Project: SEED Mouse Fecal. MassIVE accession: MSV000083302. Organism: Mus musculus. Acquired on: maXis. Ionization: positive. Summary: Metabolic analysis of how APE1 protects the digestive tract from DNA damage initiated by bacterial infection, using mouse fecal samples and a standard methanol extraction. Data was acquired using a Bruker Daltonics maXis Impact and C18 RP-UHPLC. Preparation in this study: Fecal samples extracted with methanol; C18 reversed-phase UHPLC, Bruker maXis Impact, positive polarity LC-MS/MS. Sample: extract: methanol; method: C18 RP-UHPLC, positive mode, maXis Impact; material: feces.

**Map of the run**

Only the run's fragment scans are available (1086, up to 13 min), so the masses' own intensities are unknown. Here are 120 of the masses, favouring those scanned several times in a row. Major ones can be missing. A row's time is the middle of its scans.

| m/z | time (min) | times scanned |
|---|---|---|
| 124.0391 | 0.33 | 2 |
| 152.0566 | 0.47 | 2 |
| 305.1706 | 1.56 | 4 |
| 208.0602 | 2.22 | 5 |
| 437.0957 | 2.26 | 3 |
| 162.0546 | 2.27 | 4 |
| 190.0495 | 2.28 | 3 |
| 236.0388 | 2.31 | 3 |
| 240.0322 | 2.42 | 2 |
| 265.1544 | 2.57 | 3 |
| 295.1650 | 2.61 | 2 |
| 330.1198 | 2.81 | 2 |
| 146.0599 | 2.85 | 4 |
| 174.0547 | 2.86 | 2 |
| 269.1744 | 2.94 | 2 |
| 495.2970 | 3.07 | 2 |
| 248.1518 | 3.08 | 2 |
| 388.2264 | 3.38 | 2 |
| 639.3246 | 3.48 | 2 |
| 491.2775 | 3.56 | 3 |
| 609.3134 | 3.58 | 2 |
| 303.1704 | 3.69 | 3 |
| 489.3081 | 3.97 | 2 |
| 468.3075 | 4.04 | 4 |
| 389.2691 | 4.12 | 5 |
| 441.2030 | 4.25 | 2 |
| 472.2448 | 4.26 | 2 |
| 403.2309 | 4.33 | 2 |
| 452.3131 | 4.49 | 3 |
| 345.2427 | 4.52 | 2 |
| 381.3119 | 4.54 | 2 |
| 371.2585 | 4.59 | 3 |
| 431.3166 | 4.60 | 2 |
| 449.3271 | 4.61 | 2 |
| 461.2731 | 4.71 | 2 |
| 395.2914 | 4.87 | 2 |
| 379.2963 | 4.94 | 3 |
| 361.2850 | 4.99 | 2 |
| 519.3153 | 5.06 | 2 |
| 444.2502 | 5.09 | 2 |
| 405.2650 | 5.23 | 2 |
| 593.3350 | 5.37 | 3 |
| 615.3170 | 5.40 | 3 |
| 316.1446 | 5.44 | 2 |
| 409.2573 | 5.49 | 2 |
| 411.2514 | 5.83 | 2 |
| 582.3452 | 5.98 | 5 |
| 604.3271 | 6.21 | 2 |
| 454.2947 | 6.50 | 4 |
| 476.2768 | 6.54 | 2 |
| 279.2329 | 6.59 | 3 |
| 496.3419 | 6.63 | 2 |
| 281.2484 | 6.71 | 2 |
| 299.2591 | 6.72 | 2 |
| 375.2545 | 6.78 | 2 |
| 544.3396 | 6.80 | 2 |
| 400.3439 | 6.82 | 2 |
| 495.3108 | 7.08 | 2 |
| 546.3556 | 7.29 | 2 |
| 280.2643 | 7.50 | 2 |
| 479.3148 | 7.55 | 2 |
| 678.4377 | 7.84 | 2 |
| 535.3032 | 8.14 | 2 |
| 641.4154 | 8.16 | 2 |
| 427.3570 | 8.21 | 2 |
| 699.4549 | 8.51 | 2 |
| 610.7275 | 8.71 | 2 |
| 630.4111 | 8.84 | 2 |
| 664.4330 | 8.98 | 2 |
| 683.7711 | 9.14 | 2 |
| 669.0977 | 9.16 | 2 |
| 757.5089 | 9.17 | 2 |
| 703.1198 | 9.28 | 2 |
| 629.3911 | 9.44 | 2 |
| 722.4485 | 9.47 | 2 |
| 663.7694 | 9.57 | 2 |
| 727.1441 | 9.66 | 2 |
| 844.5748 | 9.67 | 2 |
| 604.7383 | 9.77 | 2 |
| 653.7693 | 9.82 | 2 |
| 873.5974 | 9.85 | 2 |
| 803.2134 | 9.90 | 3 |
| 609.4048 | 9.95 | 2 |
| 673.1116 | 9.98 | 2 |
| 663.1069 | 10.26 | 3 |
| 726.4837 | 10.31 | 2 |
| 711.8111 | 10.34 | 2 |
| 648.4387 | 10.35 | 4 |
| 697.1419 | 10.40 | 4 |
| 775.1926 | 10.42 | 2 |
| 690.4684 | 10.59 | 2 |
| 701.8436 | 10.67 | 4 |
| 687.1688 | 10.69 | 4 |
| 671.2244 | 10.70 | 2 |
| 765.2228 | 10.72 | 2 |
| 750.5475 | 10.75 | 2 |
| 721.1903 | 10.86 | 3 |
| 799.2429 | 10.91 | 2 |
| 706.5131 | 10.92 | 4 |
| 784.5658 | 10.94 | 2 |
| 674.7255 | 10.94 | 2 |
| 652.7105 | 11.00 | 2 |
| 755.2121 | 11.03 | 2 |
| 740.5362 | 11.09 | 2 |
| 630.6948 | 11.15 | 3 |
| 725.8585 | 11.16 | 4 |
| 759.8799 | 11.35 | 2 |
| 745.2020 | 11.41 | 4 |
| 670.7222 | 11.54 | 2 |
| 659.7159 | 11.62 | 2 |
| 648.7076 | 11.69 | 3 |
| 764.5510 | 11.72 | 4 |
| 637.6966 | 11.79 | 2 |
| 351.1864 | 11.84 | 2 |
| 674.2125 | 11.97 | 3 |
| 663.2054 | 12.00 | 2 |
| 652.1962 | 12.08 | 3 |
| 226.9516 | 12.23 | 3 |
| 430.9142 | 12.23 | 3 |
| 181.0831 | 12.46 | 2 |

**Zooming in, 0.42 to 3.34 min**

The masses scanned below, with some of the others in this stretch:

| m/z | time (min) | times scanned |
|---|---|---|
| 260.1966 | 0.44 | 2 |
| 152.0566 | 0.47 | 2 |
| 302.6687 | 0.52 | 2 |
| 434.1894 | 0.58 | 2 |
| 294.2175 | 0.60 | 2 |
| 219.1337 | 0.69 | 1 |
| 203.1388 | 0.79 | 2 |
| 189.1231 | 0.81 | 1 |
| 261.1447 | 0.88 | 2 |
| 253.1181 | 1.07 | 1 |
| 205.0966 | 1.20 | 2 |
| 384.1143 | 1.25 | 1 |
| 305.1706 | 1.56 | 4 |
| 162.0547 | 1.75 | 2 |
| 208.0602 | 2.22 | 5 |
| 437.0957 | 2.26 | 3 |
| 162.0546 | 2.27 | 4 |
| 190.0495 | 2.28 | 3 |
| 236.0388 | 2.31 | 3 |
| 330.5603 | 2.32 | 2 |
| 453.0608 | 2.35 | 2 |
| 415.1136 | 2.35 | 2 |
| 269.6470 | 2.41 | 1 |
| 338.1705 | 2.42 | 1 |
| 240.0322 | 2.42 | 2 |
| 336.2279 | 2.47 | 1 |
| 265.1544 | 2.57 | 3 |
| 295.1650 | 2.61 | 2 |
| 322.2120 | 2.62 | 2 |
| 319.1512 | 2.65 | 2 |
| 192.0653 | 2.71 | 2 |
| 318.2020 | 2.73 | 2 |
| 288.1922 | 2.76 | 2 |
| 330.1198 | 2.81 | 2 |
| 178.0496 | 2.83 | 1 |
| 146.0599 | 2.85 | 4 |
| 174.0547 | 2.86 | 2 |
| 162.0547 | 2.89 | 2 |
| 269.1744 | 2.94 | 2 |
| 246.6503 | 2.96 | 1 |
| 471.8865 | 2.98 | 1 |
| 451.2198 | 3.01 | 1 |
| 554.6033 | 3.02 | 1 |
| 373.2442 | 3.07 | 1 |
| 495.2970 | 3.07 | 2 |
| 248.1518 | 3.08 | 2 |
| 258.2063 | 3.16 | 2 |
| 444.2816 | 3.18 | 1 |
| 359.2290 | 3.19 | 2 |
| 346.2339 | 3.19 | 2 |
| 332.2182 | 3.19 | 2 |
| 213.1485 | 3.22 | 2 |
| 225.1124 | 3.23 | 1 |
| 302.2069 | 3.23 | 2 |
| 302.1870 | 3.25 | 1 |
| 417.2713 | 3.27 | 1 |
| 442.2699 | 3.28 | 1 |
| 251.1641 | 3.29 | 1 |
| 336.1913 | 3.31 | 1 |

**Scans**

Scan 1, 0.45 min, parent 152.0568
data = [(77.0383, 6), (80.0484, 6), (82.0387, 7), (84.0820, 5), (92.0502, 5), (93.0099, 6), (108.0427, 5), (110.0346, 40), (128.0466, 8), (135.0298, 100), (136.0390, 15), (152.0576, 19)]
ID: The ion is C5H6N5O+. Confidence 1.00.
Fragment ions:
152.0576 = C5H6N5O+ precursor
135.0298 = C5H3N4O+ loss of NH3
110.0346 = C4H4N3O+ loss of CH2N2
93.0099 = C4HN2O+ loss of CH5N3
82.0387 = C3H4N3+ loss of C2H2N2O

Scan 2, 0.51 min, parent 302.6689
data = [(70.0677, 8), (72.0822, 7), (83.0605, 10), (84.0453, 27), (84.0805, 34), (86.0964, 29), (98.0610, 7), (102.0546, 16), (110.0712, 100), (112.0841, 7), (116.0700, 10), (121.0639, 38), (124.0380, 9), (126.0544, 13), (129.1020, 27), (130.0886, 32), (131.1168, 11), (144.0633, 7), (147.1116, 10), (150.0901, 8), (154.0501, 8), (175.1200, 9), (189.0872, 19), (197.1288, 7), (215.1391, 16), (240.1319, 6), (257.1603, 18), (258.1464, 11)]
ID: By mass alone: 102.0546 C4H8NO2+, 86.0964 C5H12N+, 84.0805 C5H10N+, 84.0453 C4H6NO+, 83.0605 C4H7N2+, 72.0822 C4H10N+. No confident formula. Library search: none.

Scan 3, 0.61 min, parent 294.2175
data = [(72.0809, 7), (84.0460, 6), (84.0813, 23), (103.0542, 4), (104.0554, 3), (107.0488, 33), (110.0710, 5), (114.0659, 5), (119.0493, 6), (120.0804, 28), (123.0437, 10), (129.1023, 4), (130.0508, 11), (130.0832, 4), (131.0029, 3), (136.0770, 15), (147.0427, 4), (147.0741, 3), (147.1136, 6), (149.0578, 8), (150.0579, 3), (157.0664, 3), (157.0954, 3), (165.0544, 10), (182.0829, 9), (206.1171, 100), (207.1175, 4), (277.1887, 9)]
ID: Best ion formula, uncertain: C16H28N3O2+. Confidence 0.57.
Fragment ions:
206.1171 = C12H16NO2+ loss of C4H12N2
147.1136 = C6H15N2O2+
136.0770 = C8H10NO+
129.1023 = C6H13N2O+
123.0437 = C7H7O2+
120.0804 = C8H10N+
119.0493 = C8H7O+
114.0659 = C4H8N3O+
110.0710 = C5H8N3+
107.0488 = C7H7O+
84.0813 = C5H10N+
84.0460 = C4H6NO+
72.0809 = C4H10N+

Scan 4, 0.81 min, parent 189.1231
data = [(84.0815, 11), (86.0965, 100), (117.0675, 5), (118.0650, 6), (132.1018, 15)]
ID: Ion C8H17N2O3+, likely [M+H]+ of C8H16N2O3; structure open. Confidence 0.98. Class: Carboxylic acids and derivatives.
Fragment ions:
132.1018 = C6H14NO2+ loss of C2H3NO
118.0650 = C8H8N+
117.0675 = C4H9N2O2+ loss of C4H8O
86.0965 = C5H12N+
84.0815 = C5H10N+

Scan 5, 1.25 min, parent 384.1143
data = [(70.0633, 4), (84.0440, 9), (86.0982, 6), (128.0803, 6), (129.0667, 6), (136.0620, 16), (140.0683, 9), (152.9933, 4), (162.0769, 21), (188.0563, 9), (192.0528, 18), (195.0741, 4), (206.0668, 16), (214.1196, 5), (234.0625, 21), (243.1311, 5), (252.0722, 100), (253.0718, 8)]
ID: C14H17N5O8, seen as [M+H]+. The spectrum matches S-N6-succinyladenosine, O=C(O)CC(Nc1ncnc2c1ncn2C1OC(CO)C(O)C1O)C(=O)O (MSI level 2). Stereochemistry is not determined. Compound class: Purine nucleosides.
Fragment ions:
192.0528 = C7H6N5O2+

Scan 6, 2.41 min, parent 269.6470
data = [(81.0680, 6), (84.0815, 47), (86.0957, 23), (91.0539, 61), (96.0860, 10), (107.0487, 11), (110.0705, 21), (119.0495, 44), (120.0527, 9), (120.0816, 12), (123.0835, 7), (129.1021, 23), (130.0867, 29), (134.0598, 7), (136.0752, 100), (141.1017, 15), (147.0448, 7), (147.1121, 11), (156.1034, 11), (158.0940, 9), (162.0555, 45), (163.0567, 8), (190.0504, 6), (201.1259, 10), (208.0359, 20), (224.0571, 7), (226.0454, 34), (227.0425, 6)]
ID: No confident formula. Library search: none.

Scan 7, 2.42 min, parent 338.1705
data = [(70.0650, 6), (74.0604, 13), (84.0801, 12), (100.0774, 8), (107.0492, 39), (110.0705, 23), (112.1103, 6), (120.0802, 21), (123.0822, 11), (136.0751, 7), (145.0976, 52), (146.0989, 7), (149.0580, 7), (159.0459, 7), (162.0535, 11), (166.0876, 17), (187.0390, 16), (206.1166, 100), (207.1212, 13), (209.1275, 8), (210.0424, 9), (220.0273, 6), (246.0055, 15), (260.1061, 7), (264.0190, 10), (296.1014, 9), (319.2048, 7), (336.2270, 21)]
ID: Ion C16H24N3O5+, likely [M+H]+ of C16H23N3O5; structure open. Confidence 0.82.
Fragment ions:
209.1275 = C11H17N2O2+
206.1166 = C12H16NO2+
166.0876 = C9H12NO2+
145.0976 = C6H13N2O2+
136.0751 = C8H10NO+
120.0802 = C8H10N+
110.0705 = C5H8N3+
107.0492 = C7H7O+
84.0801 = C5H10N+
74.0604 = C3H8NO+
70.0650 = C4H8N+

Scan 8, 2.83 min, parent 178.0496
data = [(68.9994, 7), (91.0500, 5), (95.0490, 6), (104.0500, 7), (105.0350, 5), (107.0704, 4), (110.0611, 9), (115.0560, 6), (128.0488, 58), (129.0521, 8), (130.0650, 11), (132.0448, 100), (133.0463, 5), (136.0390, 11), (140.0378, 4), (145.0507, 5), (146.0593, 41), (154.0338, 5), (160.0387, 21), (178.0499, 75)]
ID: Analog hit: (2-oxo-2,3-dihydro-1H-indol-3-yl)acetic acid | O=C(O)CC1C(=O)Nc2ccccc21 | [M+H]+ | delta -14.0157 | -CH2. Likely C9H7NO3, observed as [M+H]+. Treat the relationship as a lead only.
Fragment ions:
178.0499 = C9H8NO3+ precursor
160.0387 = C9H6NO2+ loss of H2O
132.0448 = C8H6NO+ loss of CH2O2
105.0350 = C7H5O+ loss of C2H3NO2
104.0500 = C7H6N+ loss of C2H2O3
95.0490 = C6H7O+ loss of C3HNO2

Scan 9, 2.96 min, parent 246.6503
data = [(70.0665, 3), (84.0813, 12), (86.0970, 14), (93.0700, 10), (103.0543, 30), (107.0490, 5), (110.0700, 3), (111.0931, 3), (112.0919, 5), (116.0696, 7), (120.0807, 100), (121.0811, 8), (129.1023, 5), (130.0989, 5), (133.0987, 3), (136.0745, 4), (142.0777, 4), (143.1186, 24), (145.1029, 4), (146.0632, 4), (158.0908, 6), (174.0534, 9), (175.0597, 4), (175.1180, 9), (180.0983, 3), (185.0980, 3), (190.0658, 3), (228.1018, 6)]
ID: No confident formula. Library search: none.

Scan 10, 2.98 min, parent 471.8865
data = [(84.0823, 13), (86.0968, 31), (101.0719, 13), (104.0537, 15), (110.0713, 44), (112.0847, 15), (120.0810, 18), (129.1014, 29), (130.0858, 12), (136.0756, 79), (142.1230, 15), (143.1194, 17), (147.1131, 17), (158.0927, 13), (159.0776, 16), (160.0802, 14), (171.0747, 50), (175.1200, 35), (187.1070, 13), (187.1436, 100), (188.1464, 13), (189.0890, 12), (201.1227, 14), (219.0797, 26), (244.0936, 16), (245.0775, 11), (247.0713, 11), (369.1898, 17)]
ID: By mass alone: 143.1194 C7H15N2O+, 120.0810 C8H10N+, 101.0719 C4H9N2O+, 86.0968 C5H12N+, 84.0823 C5H10N+. No confident formula. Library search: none.

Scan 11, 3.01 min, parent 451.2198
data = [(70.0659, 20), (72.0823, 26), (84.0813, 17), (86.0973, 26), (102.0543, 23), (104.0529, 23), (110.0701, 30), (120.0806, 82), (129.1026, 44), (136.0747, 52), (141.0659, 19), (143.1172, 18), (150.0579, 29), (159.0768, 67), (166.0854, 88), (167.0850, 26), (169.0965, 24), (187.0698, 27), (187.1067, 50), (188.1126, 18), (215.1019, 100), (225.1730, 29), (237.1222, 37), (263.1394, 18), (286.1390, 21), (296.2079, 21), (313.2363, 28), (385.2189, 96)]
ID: By mass alone: 102.0543 C4H8NO2+, 86.0973 C5H12N+, 84.0813 C5H10N+, 72.0823 C4H10N+, 70.0659 C4H8N+. No confident formula. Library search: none.

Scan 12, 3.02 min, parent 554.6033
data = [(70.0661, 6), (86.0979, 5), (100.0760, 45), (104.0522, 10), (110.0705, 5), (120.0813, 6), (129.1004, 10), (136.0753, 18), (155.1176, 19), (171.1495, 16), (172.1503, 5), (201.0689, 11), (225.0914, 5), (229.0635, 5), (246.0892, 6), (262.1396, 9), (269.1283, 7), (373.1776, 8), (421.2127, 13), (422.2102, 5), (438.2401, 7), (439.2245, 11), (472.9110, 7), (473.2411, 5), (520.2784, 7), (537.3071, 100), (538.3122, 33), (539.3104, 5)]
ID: By mass alone: 120.0813 C8H10N+, 86.0979 C5H12N+, 70.0661 C4H8N+. No confident formula. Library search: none.

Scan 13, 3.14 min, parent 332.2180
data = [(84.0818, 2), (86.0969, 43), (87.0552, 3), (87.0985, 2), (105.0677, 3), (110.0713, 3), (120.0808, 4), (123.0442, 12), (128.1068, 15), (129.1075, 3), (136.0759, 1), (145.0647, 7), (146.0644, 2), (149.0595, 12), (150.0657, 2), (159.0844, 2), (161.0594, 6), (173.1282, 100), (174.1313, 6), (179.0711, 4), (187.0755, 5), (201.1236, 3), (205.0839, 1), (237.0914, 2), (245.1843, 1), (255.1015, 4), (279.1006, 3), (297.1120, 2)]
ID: Ion C15H30N3O5+, likely [M+H]+ of C15H29N3O5; structure open. Confidence 0.93. Class: Carboxylic acids and derivatives.
Fragment ions:
179.0711 = C10H11O3+
173.1282 = C8H17N2O2+
161.0594 = C10H9O2+
149.0595 = C9H9O2+
145.0647 = C10H9O+
128.1068 = C7H14NO+
123.0442 = C7H7O2+
86.0969 = C5H12N+
Possible structures for C15H29N3O5 [M+H]+ (probability):
Ser-Ile-Ile, CCC(C)C(NC(=O)C(NC(=O)C(N)CO)C(C)CC)C(=O)O, p=0.16
Ser-Ile-Leu, CCC(C)C(NC(=O)C(N)CO)C(=O)NC(CC(C)C)C(=O)O, p=0.10
Ser-Leu-Leu, CC(C)CC(NC(=O)C(CC(C)C)NC(=O)C(N)CO)C(=O)O, p=0.04
Ser-Leu-Ile, CCC(C)C(NC(=O)C(CC(C)C)NC(=O)C(N)CO)C(=O)O, p=0.04
not listed, p=0.66

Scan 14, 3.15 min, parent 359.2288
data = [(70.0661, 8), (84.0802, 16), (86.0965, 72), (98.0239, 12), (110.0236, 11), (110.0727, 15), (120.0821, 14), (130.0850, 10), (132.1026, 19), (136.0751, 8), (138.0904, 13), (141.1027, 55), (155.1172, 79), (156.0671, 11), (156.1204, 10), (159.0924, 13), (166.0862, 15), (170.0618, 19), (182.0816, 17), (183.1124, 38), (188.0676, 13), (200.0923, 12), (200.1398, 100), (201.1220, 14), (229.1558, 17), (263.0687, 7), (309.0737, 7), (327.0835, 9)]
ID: [M+H]+ of C16H30N4O5; a weak lead is Asn-Ile-Leu, CCC(C)C(NC(=O)C(N)CC(N)=O)C(=O)NC(CC(C)C)C(=O)O or something close to it. Confidence 0.52. Class: Polypeptides.
Fragment ions:
229.1558 = C11H21N2O3+
201.1220 = C9H17N2O3+
200.1398 = C9H18N3O2+
200.0923 = C9H14NO4+
188.0676 = C6H10N3O4+
183.1124 = C9H15N2O2+
182.0816 = C9H12NO3+
170.0618 = C11H8NO+
166.0862 = C9H12NO2+
159.0924 = C10H11N2+
156.0671 = C7H10NO3+
155.1172 = C8H15N2O+
141.1027 = C7H13N2O+
136.0751 = C8H10NO+
132.1026 = C6H14NO2+
120.0821 = C8H10N+
110.0236 = C5H4NO2+
98.0239 = C4H4NO2+
86.0965 = C5H12N+
84.0802 = C5H10N+
70.0661 = C4H8N+

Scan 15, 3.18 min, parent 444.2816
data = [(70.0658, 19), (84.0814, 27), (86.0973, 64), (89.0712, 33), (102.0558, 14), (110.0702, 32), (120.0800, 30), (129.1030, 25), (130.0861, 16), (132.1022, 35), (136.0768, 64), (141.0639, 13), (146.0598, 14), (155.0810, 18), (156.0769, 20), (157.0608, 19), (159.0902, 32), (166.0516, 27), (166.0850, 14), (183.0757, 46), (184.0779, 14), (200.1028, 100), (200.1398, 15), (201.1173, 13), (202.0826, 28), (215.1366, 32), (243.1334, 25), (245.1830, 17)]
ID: Ion C20H38N5O6+, likely [M+H]+ of C20H37N5O6; structure open. Confidence 0.92.
Fragment ions:
243.1334 = C11H19N2O4+
202.0826 = C7H12N3O4+
200.1398 = C9H18N3O2+
200.1028 = C8H14N3O3+
183.0757 = C8H11N2O3+
166.0516 = C8H8NO3+
157.0608 = C6H9N2O3+
156.0769 = C6H10N3O2+
155.0810 = C7H11N2O2+
146.0598 = C9H8NO+
136.0768 = C8H10NO+
132.1022 = C6H14NO2+
130.0861 = C6H12NO2+
129.1030 = C6H13N2O+
120.0800 = C8H10N+
110.0702 = C5H8N3+
102.0558 = C4H8NO2+
89.0712 = C3H9N2O+
86.0973 = C5H12N+
84.0814 = C5H10N+
70.0658 = C4H8N+

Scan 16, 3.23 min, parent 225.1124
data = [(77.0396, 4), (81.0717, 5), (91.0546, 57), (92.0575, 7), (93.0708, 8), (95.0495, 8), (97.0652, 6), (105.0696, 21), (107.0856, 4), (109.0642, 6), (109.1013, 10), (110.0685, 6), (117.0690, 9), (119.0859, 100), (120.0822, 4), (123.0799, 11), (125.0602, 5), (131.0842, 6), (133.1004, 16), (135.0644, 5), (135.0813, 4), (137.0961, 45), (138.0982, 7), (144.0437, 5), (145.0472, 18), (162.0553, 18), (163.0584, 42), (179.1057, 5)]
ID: The ion is C12H17O4+. Confidence 1.00.
Fragment ions:
179.1057 = C11H15O2+ loss of CH2O2
137.0961 = C9H13O+ loss of C3H4O3
135.0813 = C9H11O+ loss of C3H6O3
135.0644 = C5H11O4+ loss of C7H6
133.1004 = C10H13+ loss of C2H4O4
125.0602 = C7H9O2+
123.0799 = C8H11O+
119.0859 = C9H11+
117.0690 = C9H9+
109.1013 = C8H13+
109.0642 = C7H9O+
107.0856 = C8H11+
105.0696 = C8H9+
97.0652 = C6H9O+
95.0495 = C6H7O+
93.0708 = C7H9+
91.0546 = C7H7+
77.0396 = C6H5+

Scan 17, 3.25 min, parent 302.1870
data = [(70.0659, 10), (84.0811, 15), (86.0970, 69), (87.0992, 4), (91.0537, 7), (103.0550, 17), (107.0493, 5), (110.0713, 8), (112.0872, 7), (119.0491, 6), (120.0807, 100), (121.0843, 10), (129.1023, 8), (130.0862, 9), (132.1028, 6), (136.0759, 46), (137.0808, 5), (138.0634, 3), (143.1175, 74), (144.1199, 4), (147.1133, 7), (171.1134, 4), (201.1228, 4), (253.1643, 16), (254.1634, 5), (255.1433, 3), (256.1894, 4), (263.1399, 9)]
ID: Formula candidates: C17H24N3O2+ 0.58. If right, neutral C17H23N3O2, [M+H]+. If C17H24N3O2+: fragments: 254.1634 C16H20N3+, 171.1134 C8H15N2O2+, 147.1133 C6H15N2O2+, 143.1175 C7H15N2O+, 136.0759 C8H10NO+, 132.1028 C6H14NO2+, 130.0862 C6H12NO2+, 129.1023 C6H13N2O+, 120.0807 C8H10N+, 119.0491 C8H7O+, 112.0872 C5H10N3+, 110.0713 C5H8N3+, 107.0493 C7H7O+, 103.0550 C8H7+, 91.0537 C7H7+, 86.0970 C5H12N+, 84.0811 C5H10N+, 70.0659 C4H8N+. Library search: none.

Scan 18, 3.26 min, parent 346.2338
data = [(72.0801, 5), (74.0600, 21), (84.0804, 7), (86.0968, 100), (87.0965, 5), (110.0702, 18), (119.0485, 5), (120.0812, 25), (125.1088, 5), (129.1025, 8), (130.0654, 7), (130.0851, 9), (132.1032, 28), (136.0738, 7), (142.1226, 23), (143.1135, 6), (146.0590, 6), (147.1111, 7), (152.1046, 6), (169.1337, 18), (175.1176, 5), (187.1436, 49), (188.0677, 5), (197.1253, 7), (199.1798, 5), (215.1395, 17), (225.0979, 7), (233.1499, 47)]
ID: [M+H]+ of C16H31N3O5; a weak lead is Thr-Leu-Ile, CCC(C)C(NC(=O)C(CC(C)C)NC(=O)C(N)C(C)O)C(=O)O or something close to it. Confidence 0.52. Class: Polypeptides.
Fragment ions:
233.1499 = C10H21N2O4+
215.1395 = C10H19N2O3+
199.1798 = C11H23N2O+
188.0677 = C6H10N3O4+
187.1436 = C9H19N2O2+
169.1337 = C9H17N2O+
152.1046 = C4H14N3O3+
146.0590 = C9H8NO+
142.1226 = C8H16NO+
132.1032 = C6H14NO2+
130.0851 = C6H12NO2+
130.0654 = C9H8N+
129.1025 = C6H13N2O+
125.1088 = C7H13N2+
120.0812 = C8H10N+
119.0485 = C8H7O+
110.0702 = C5H8N3+
86.0968 = C5H12N+
84.0804 = C5H10N+
74.0600 = C3H8NO+
72.0801 = C4H10N+

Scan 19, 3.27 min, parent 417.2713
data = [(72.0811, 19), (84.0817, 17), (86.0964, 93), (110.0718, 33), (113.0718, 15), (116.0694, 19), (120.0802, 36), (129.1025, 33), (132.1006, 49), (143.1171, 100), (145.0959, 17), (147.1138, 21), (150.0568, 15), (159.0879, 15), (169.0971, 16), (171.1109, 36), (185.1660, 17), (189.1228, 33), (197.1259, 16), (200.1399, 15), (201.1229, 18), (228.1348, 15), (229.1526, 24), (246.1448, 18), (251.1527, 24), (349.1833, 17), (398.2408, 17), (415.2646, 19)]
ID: By mass alone: 145.0959 C6H13N2O2+, 116.0694 C5H10NO2+, 113.0718 C5H9N2O+, 86.0964 C5H12N+, 84.0817 C5H10N+, 72.0811 C4H10N+. No confident formula. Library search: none.

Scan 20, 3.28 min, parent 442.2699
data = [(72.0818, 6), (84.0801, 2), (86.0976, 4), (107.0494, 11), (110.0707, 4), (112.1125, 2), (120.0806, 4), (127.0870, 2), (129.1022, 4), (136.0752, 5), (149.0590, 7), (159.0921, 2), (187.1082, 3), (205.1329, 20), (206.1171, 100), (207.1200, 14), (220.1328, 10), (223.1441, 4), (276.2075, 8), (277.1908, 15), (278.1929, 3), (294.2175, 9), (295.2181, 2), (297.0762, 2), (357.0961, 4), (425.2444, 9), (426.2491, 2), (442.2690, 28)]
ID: Ion C25H36N3O4+, likely [M+H]+ of C25H35N3O4; structure open. Confidence 0.85. Class: Phenols.
Fragment ions:
442.2690 = C25H36N3O4+ precursor
425.2444 = C25H33N2O4+ loss of NH3
294.2175 = C16H28N3O2+
277.1908 = C16H25N2O2+
276.2075 = C16H26N3O+
220.1328 = C13H18NO2+
206.1171 = C12H16NO2+
205.1329 = C12H17N2O+
149.0590 = C9H9O2+
136.0752 = C8H10NO+
120.0806 = C8H10N+
110.0707 = C5H8N3+
107.0494 = C7H7O+
72.0818 = C4H10N+
Possible structures for C25H35N3O4 [M+H]+ (probability):
NCCCCN(CCCNC(=O)CCc1ccc(O)cc1)C(=O)CCc1ccc(O)cc1 (in silico), p=0.11
O=C(CCc1ccc(O)cc1)NCCCCNCCCNC(=O)CCc1ccc(O)cc1 (in silico), p=0.05
not listed, p=0.84

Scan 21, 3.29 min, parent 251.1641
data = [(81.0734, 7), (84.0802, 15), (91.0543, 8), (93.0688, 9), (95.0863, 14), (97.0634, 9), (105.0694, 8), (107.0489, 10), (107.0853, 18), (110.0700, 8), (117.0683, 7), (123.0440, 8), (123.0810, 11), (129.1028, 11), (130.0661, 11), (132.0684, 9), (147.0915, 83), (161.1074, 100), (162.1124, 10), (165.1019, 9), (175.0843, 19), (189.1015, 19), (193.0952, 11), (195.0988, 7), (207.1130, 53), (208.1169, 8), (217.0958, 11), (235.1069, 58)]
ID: By mass alone: 95.0863 C7H11+, 91.0543 C7H7+, 84.0802 C5H10N+. No confident formula. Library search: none.

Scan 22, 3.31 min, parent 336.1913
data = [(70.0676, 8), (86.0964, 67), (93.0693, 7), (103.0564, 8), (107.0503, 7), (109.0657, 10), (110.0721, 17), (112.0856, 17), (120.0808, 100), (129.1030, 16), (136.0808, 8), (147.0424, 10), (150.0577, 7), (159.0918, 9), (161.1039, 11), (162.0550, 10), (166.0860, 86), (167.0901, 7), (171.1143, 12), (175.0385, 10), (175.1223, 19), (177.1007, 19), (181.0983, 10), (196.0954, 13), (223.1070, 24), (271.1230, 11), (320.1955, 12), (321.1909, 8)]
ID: Ion C17H26N3O4+, likely [M+H]+ of C17H25N3O4; structure open. A better scan would help confirm this. Confidence 0.83.
Fragment ions:
223.1070 = C11H15N2O3+
196.0954 = C10H14NO3+
181.0983 = C9H13N2O2+
175.1223 = C11H15N2+
175.0385 = C10H7O3+
171.1143 = C8H15N2O2+
166.0860 = C9H12NO2+
162.0550 = C9H8NO2+
159.0918 = C10H11N2+
129.1030 = C6H13N2O+
120.0808 = C8H10N+
112.0856 = C5H10N3+
110.0721 = C5H8N3+
109.0657 = C7H9O+
107.0503 = C7H7O+
93.0693 = C7H9+
86.0964 = C5H12N+
Possible structures for C17H25N3O4 [M+H]+ (probability):
Gly-Leu-Phe, CC(C)CC(NC(=O)CN)C(=O)NC(Cc1ccccc1)C(=O)O, p=0.07
Leu-Gly-Phe, CC(C)CC(N)C(=O)NCC(=O)NC(Cc1ccccc1)C(=O)O, p=0.05
not listed, p=0.88

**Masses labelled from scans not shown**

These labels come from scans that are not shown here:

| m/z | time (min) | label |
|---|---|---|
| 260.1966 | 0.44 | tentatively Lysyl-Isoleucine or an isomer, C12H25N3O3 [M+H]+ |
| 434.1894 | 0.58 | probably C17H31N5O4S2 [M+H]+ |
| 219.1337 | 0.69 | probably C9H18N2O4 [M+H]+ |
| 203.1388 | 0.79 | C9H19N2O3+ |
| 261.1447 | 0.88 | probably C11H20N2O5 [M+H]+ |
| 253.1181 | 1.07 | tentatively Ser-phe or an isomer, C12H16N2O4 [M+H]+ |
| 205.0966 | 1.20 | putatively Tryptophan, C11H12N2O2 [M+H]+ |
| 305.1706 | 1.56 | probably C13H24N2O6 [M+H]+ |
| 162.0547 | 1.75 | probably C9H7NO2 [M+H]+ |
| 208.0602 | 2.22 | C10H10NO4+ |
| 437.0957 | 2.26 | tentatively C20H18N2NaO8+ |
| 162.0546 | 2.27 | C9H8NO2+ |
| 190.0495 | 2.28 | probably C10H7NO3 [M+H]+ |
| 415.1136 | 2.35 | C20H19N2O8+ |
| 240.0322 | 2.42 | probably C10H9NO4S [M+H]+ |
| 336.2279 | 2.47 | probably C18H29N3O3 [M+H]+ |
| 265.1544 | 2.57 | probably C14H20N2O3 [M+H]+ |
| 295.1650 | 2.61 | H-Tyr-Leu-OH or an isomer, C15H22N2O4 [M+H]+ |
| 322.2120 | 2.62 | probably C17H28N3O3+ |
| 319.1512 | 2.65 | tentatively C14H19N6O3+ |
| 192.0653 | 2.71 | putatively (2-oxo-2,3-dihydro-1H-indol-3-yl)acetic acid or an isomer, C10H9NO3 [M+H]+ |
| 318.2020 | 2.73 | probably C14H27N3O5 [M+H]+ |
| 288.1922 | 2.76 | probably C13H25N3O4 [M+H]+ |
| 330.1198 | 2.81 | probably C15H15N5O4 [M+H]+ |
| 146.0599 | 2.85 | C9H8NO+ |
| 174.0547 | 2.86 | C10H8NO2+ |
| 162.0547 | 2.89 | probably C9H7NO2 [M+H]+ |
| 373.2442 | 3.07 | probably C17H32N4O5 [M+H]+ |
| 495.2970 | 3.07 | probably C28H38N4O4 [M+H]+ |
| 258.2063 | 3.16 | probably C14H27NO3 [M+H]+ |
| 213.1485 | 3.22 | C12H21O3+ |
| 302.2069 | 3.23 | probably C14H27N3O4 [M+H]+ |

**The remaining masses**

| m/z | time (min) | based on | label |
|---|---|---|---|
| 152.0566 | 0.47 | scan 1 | C5H6N5O+ |
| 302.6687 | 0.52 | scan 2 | no label |
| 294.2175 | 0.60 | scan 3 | tentatively C16H28N3O2+ |
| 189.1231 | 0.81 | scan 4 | probably C8H16N2O3 [M+H]+ |
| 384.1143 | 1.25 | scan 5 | putatively S-N6-succinyladenosine, C14H17N5O8 [M+H]+ |
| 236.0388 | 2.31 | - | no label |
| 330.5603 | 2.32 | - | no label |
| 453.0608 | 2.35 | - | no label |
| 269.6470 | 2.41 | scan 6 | no label |
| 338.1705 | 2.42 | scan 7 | probably C16H23N3O5 [M+H]+ |
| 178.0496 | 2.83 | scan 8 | probably C9H7NO3 [M+H]+ |
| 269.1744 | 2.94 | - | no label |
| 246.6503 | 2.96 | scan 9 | no label |
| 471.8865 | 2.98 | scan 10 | no label |
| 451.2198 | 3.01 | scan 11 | no label |
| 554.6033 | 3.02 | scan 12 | no label |
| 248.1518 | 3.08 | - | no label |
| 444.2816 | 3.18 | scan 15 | probably C20H37N5O6 [M+H]+ |
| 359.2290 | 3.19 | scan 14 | tentatively Asn-Ile-Leu or an isomer, C16H30N4O5 [M+H]+ |
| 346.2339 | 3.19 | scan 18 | tentatively Thr-Leu-Ile or an isomer, C16H31N3O5 [M+H]+ |
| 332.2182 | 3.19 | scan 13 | probably C15H29N3O5 [M+H]+ |
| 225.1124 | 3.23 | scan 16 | C12H17O4+ |
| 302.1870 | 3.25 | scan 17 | no label |
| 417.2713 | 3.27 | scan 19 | no label |
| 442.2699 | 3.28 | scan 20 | probably C25H35N3O4 [M+H]+ |
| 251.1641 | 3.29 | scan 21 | no label |
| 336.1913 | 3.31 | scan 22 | probably C17H25N3O4 [M+H]+ |